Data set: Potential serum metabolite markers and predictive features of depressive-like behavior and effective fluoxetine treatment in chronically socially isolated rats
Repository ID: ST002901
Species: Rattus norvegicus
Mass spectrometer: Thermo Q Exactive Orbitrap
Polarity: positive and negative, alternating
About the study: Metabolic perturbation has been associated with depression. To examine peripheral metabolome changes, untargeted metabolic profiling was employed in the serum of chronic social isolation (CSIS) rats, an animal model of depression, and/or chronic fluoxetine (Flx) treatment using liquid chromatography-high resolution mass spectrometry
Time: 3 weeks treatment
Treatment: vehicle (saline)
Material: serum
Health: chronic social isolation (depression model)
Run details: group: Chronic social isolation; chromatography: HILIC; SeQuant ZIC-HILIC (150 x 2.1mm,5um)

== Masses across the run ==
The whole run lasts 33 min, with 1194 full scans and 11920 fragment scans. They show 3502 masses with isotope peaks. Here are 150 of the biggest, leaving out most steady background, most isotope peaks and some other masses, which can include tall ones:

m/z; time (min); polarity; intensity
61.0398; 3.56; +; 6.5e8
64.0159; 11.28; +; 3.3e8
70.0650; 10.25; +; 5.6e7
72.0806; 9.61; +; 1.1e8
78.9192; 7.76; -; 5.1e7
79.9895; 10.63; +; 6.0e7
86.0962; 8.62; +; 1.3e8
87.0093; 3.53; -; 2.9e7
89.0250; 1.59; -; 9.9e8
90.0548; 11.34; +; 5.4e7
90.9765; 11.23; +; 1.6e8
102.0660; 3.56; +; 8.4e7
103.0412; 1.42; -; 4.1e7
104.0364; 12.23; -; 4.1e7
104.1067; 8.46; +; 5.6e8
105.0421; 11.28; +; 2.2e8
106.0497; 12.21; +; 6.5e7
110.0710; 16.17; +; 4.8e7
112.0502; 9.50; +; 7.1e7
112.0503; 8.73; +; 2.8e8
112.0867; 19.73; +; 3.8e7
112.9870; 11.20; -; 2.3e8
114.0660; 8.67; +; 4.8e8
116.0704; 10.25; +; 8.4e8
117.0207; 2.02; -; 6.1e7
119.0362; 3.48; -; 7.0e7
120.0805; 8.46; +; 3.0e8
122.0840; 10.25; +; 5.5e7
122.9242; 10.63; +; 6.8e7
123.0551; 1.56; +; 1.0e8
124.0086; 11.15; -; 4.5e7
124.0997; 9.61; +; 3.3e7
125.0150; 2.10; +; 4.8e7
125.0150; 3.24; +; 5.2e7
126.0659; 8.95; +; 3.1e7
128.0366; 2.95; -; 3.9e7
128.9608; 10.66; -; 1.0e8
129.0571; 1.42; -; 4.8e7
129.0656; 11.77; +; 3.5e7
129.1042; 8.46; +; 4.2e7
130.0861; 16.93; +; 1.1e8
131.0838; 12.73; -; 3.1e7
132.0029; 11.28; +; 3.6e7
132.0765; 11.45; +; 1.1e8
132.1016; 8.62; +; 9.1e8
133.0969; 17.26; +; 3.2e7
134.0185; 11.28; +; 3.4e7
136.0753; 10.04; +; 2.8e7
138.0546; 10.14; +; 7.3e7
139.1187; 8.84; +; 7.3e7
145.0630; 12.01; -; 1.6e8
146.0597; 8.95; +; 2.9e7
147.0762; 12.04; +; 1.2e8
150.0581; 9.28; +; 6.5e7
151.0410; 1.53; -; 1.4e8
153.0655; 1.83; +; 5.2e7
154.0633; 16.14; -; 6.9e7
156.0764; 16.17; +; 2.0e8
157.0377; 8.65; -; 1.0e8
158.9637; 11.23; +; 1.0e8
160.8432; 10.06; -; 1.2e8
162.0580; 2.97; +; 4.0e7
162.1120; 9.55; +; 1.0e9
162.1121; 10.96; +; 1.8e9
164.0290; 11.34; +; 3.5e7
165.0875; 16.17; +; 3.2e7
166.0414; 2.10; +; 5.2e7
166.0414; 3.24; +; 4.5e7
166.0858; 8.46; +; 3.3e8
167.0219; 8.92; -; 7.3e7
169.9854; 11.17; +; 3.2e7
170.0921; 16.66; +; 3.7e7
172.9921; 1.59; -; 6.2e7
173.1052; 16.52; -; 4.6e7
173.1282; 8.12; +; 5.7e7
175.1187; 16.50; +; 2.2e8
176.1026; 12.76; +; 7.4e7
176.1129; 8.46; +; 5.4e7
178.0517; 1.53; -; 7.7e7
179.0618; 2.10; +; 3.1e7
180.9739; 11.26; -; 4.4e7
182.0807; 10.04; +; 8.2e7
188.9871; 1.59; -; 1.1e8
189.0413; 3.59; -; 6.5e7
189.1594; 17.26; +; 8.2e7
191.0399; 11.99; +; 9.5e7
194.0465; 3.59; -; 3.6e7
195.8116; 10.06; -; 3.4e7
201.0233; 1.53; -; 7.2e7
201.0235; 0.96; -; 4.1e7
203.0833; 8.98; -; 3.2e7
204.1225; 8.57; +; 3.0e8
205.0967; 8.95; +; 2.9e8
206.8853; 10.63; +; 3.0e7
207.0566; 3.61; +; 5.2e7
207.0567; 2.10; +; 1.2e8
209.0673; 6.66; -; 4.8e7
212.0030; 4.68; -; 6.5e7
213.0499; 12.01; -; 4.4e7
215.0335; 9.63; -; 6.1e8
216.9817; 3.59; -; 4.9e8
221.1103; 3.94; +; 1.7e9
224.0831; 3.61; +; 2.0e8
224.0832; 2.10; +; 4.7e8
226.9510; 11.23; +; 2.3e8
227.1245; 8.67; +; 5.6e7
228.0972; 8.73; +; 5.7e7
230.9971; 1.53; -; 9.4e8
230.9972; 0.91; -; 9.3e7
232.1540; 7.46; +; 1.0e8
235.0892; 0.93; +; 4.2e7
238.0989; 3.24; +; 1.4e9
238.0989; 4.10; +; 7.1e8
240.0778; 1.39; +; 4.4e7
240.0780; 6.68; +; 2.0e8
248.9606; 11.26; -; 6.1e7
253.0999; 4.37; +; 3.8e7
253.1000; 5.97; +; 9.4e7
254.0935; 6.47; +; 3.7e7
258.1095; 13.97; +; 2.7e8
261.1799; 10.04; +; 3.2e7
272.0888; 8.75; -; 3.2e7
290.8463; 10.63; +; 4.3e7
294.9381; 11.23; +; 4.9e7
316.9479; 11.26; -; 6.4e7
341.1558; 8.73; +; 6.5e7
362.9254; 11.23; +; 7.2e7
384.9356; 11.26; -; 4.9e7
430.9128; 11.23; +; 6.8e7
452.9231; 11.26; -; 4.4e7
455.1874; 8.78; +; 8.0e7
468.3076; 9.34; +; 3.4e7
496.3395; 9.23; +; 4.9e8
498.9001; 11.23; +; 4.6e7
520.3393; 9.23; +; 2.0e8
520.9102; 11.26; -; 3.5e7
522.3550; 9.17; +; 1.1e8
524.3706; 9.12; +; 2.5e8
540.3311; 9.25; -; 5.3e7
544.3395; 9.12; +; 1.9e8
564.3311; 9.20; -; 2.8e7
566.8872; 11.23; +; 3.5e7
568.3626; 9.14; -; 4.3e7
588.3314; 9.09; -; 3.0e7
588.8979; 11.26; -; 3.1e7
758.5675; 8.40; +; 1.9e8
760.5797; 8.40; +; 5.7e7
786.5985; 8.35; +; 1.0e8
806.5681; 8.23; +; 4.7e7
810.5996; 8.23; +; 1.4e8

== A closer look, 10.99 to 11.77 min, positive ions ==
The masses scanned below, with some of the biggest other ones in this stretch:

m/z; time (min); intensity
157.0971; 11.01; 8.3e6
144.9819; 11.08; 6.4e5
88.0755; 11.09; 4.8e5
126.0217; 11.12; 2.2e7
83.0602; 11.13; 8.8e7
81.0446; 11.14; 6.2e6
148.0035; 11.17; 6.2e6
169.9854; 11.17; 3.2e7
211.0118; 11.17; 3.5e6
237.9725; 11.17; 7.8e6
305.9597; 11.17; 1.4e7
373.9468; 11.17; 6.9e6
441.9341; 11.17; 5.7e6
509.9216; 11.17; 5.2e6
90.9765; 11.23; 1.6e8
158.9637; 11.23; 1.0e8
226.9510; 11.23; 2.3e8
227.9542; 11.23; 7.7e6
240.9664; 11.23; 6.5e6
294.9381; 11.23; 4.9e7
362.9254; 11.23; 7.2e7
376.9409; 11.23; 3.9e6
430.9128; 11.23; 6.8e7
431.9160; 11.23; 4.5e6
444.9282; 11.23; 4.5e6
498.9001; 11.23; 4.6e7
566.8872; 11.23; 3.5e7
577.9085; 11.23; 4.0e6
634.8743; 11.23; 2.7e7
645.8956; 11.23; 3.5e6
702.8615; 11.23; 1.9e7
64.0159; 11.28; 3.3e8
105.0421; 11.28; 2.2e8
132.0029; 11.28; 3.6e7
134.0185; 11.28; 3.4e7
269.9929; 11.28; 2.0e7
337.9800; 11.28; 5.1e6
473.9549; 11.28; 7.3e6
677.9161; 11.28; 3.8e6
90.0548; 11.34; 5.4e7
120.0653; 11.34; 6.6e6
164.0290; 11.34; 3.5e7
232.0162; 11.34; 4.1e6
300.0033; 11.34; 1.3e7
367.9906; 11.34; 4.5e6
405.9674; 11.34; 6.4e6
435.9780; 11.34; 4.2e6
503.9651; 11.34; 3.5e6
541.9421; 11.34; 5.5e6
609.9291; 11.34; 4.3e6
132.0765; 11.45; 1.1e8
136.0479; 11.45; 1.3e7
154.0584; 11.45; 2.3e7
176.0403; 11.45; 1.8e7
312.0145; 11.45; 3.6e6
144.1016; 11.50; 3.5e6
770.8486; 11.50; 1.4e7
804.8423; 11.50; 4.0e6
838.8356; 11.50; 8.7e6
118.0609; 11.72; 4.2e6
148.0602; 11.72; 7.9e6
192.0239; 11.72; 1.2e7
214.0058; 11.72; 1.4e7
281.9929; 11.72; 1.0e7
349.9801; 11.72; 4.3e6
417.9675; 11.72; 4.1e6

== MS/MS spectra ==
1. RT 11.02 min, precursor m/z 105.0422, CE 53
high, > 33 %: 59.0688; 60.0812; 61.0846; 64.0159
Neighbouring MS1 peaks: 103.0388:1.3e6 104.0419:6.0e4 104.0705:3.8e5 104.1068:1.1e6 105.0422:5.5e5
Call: The ion is C4H6N2Na+. Another ion of the same compound would help confirm this.

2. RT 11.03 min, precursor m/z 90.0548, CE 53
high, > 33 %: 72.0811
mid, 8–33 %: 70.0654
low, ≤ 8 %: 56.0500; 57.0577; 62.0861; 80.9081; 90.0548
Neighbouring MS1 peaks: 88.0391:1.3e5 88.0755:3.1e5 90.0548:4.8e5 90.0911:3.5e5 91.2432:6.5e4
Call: The ion is C3H8NO2+. Much of the strong signal is not assigned to this ion.

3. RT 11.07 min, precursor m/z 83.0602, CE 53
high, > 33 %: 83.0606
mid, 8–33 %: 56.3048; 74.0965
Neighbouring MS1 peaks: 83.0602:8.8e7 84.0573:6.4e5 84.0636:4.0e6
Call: The ion is C4H7N2+. A better scan would help confirm this.

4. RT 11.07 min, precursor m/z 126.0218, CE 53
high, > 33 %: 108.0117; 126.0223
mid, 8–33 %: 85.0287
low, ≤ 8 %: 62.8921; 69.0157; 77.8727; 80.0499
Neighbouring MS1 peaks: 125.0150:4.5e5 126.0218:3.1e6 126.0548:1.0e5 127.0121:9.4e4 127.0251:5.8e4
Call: Ion C2H8NO3S+, likely [M+H]+ of C2H7NO3S; structure open.
Possible structures for C2H7NO3S [M+H]+ (probability):
Taurine, NCCS(=O)(=O)O 0.21
something else 0.79
Peak assignments:
108.0117 C2H6NO2S+ (loss of H2O)
126.0223 C2H8NO3S+ (precursor)

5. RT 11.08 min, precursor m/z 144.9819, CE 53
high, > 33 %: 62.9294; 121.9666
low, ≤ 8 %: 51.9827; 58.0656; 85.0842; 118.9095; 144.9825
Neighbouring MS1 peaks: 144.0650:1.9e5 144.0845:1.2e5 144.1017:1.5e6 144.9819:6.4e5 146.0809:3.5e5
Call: Likely inorganic or metal-containing ion. A better scan would help confirm this.

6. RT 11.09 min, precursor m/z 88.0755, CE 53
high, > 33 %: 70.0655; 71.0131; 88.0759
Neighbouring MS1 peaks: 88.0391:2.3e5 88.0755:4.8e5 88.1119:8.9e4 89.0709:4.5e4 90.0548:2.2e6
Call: Ion C4H10NO+, likely [M+H]+ of C4H9NO; structure open.

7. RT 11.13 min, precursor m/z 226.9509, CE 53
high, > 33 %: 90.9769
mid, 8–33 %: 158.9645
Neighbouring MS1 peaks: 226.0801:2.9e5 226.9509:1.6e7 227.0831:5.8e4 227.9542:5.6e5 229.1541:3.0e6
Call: Likely salt cluster ion.

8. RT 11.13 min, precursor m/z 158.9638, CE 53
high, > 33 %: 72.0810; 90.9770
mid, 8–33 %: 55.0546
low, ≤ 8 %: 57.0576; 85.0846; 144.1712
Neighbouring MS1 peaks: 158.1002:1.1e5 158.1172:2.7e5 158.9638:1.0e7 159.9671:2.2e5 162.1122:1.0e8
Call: Not annotated.

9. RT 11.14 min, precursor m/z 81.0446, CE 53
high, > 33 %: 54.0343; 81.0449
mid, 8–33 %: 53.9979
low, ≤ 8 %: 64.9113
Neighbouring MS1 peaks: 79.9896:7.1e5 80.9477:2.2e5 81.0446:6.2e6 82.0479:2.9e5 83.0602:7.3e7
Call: Ion C4H5N2+, likely [M+H]+ of C4H4N2; structure open.
Possible structures for C4H4N2 [M+H]+ (probability):
Pyrimidine, c1cncnc1 0.37
Pyrazine, c1cnccn1 0.26
Pyridazine, c1ccnnc1 0.08
something else 0.29
Peak assignments:
54.0343 C3H4N+ (loss of HCN)
81.0449 C4H5N2+ (precursor)

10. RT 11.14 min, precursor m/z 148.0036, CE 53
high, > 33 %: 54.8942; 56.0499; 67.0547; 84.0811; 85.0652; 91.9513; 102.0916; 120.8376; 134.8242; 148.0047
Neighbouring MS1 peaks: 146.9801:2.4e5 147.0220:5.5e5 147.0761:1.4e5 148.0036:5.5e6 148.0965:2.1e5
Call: Elutes with scan 4, and together they fit one molecule, C2H7NO3S, as [M+H]+ there and [M+Na]+ here. The ion is then C2H7NNaO3S+.

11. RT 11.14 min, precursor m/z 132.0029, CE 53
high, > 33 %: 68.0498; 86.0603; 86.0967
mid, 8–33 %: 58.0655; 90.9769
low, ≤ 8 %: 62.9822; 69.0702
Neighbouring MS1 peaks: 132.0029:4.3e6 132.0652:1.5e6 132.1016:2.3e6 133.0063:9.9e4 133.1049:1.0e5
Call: No confident match or formula.

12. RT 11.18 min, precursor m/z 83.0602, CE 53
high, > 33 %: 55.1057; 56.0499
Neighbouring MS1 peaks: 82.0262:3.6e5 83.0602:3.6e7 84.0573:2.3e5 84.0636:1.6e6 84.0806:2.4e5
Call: Ion C4H7N2+, likely [M+H]+ of C4H6N2; structure open. A better scan would help confirm this.
Possible structures for C4H6N2 [M+H]+ (probability):
Fomepizole, Cc1cn[nH]c1 0.34
4-methylimidazole, Cc1cnc[nH]1 0.06
something else 0.60
Peak assignments:
56.0499 C3H6N+ (loss of HCN)

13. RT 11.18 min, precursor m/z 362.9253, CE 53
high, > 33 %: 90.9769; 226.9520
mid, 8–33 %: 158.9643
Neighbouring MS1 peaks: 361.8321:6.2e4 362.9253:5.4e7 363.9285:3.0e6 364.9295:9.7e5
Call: Likely salt cluster ion.

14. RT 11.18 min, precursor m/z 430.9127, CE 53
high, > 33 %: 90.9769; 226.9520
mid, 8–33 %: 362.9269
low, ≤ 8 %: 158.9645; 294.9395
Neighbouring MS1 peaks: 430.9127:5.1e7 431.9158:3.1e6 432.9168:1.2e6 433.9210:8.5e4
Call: Likely salt cluster ion.

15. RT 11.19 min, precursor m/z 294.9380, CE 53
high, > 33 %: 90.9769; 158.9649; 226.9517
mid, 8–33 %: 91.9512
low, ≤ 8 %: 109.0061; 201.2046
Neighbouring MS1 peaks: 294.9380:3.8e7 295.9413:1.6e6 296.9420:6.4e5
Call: Likely salt cluster ion.

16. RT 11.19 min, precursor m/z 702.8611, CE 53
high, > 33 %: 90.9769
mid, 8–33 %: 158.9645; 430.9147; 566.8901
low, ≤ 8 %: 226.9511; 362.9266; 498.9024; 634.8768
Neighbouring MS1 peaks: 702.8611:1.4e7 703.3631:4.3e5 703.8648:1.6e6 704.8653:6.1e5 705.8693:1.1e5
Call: Likely salt cluster ion.

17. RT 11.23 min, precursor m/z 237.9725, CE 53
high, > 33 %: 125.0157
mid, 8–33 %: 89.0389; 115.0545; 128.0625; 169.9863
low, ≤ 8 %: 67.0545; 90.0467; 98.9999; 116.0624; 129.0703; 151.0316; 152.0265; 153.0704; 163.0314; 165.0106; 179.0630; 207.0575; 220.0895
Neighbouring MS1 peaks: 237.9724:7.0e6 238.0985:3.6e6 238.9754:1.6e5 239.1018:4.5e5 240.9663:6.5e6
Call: No annotation.

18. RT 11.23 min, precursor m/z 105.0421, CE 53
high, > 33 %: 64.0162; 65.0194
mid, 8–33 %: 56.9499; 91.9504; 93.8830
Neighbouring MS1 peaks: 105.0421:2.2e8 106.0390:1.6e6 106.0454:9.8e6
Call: Ion formula probably C4H6N2Na+. A better scan would help confirm this.
Peak assignments:
64.0162 C2H3NNa+ (loss of C2H3N)

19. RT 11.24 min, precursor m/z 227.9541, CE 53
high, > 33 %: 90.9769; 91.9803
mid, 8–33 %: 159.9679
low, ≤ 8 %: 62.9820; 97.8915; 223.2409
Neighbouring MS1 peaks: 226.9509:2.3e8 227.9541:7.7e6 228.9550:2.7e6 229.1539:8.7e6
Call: Likely inorganic or metal-containing ion.

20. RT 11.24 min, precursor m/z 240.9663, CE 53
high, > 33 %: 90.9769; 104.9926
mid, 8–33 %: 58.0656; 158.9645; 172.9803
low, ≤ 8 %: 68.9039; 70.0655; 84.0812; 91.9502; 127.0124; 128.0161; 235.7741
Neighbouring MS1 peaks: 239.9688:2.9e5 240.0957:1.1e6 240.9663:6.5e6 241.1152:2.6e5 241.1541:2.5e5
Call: Probably not a sample metabolite as such: salt cluster ion, C4H3O4F3Na3+.

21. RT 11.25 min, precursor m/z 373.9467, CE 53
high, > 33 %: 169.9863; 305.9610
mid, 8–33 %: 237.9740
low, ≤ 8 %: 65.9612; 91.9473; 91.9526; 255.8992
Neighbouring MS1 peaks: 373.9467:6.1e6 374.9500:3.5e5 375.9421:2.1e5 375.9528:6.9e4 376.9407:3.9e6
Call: Likely inorganic or metal-containing ion. A better scan would help confirm this.

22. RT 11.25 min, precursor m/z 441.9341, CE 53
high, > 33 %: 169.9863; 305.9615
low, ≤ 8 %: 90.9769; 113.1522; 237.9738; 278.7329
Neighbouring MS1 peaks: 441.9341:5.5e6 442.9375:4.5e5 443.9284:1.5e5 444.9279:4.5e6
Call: Likely inorganic or metal-containing ion.

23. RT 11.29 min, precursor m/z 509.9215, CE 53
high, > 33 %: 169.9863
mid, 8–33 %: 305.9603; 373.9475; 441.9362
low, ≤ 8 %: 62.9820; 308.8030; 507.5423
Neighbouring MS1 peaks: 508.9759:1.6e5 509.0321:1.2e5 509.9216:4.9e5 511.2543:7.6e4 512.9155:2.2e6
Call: Likely inorganic or metal-containing ion.

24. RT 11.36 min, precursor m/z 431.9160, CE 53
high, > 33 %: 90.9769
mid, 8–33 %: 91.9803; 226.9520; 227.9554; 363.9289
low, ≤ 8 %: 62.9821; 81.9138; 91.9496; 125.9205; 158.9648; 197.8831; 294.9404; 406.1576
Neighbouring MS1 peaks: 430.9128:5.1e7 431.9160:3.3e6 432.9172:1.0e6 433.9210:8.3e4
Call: Likely inorganic or metal-containing ion.

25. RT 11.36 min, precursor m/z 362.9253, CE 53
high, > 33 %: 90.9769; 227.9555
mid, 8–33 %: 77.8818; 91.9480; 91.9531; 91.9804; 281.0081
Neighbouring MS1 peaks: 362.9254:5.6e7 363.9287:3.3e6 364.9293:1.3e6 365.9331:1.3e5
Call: Likely salt cluster ion.

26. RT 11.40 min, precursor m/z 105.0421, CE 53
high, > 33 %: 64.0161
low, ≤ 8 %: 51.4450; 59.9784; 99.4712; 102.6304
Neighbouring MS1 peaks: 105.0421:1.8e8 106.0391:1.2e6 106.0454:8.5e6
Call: Ion formula probably C4H6N2Na+. A better scan would help confirm this.
Peak assignments:
64.0161 C2H3NNa+ (loss of C2H3N)

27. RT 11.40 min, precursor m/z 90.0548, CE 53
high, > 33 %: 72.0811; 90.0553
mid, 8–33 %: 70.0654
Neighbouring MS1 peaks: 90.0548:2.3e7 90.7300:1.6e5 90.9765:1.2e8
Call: The ion is C3H8NO2+. May be an in-source fragment.

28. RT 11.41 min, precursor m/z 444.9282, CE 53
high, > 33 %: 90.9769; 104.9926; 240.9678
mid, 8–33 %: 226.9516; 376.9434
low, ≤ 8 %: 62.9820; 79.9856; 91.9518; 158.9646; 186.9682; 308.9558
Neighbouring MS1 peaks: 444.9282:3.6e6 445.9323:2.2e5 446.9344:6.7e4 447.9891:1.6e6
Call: Likely inorganic or metal-containing ion.

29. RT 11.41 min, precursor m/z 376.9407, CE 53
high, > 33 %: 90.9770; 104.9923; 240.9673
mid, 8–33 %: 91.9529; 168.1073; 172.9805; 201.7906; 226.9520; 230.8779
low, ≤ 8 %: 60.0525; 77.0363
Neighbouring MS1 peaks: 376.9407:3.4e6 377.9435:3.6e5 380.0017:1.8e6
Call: Probably not a sample metabolite as such: salt cluster ion, C6H3O6F6Na4+.

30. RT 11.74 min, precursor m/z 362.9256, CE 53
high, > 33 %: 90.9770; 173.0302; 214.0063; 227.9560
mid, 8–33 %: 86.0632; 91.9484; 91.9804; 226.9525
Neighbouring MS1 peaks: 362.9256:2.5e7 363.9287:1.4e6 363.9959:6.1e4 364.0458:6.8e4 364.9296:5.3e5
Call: Likely salt cluster ion.

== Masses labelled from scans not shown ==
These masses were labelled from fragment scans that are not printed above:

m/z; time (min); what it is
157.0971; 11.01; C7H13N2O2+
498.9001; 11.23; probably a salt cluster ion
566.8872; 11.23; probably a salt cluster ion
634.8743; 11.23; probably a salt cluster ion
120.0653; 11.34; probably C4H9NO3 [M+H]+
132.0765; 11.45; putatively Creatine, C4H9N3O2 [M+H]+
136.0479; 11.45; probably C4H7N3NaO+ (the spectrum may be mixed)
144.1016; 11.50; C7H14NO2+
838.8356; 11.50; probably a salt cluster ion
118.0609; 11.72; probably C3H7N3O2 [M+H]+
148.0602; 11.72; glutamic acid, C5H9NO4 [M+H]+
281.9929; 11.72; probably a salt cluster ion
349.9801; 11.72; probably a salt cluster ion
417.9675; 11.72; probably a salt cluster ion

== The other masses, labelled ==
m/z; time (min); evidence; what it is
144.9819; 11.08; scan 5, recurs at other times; probably an inorganic or metal-containing ion (perhaps background, or a peak's tail)
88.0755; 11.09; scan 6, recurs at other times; probably C4H9NO [M+H]+ (perhaps background, or a peak's tail)
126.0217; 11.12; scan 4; probably C2H7NO3S [M+H]+
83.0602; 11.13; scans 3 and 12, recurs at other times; probably C4H6N2 [M+H]+ (perhaps background, or a peak's tail)
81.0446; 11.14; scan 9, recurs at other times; probably C4H4N2 [M+H]+ (perhaps background, or a peak's tail)
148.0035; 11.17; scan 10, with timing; probably [M+Na]+ of the molecule that gives 126.0217 (C2H7NO3S)
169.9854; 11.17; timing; probably [M+2Na-H]+ of the molecule that gives 126.0217 (C2H7NO3S)
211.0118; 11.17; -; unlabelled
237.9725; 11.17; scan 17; unlabelled
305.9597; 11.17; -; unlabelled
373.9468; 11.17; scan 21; probably an inorganic or metal-containing ion
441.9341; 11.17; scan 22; probably an inorganic or metal-containing ion
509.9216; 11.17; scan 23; probably an inorganic or metal-containing ion
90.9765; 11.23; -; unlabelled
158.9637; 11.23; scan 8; unlabelled
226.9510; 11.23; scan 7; probably a salt cluster ion
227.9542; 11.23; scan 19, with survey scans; probably an isotope peak of 226.9510
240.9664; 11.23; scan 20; probably a salt cluster ion
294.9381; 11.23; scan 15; probably a salt cluster ion
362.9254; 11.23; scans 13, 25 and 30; probably a salt cluster ion
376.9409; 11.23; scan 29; probably a salt cluster ion
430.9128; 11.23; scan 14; probably a salt cluster ion
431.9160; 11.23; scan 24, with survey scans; probably an isotope peak of 430.9128
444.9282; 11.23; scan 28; probably an inorganic or metal-containing ion
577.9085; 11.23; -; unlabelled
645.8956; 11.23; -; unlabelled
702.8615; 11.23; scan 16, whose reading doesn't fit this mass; unlabelled
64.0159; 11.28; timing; probably an in-source fragment of the molecule that gives 105.0421 (C4H6N2Na+)
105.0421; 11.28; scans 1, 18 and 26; probably C4H6N2Na+
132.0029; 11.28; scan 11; unlabelled
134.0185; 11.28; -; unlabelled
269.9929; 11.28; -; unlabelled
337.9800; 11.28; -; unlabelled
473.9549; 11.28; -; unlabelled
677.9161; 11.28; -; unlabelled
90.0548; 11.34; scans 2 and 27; probably C3H8NO2+ (the spectrum may be mixed)
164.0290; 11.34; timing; probably [M+2Na-H]+ of the molecule that gives 120.0653 (C4H9NO3)
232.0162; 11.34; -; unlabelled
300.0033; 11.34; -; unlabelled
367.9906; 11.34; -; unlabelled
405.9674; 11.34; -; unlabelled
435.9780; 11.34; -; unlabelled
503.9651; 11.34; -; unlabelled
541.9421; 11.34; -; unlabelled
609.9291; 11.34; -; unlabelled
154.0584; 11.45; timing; probably [M+Na]+ of the molecule that gives 132.0765 (putatively Creatine)
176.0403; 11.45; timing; probably [M+2Na-H]+ of the molecule that gives 132.0765 (putatively Creatine)
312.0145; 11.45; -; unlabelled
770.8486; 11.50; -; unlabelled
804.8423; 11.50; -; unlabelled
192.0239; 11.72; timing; probably [M+2Na-H]+ of the molecule that gives 148.0602 (glutamic acid)
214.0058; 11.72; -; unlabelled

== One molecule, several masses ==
- At 11.12 min, 3 masses probably come from one molecule, C2H7NO3S: 126.0217 [M+H]+, 148.0035 [M+Na]+ and 169.9854 [M+2Na-H]+.
- At 11.34 min, 2 masses probably come from one molecule, C4H9NO3: 120.0653 [M+H]+ and 164.0290 [M+2Na-H]+.
- At 11.45 min, 3 masses probably come from one molecule, putatively Creatine (C4H9N3O2): 132.0765 [M+H]+, 154.0584 [M+Na]+ and 176.0403 [M+2Na-H]+.
- At 11.72 min, 2 masses probably come from one molecule, glutamic acid (C5H9NO4): 148.0602 [M+H]+ and 192.0239 [M+2Na-H]+.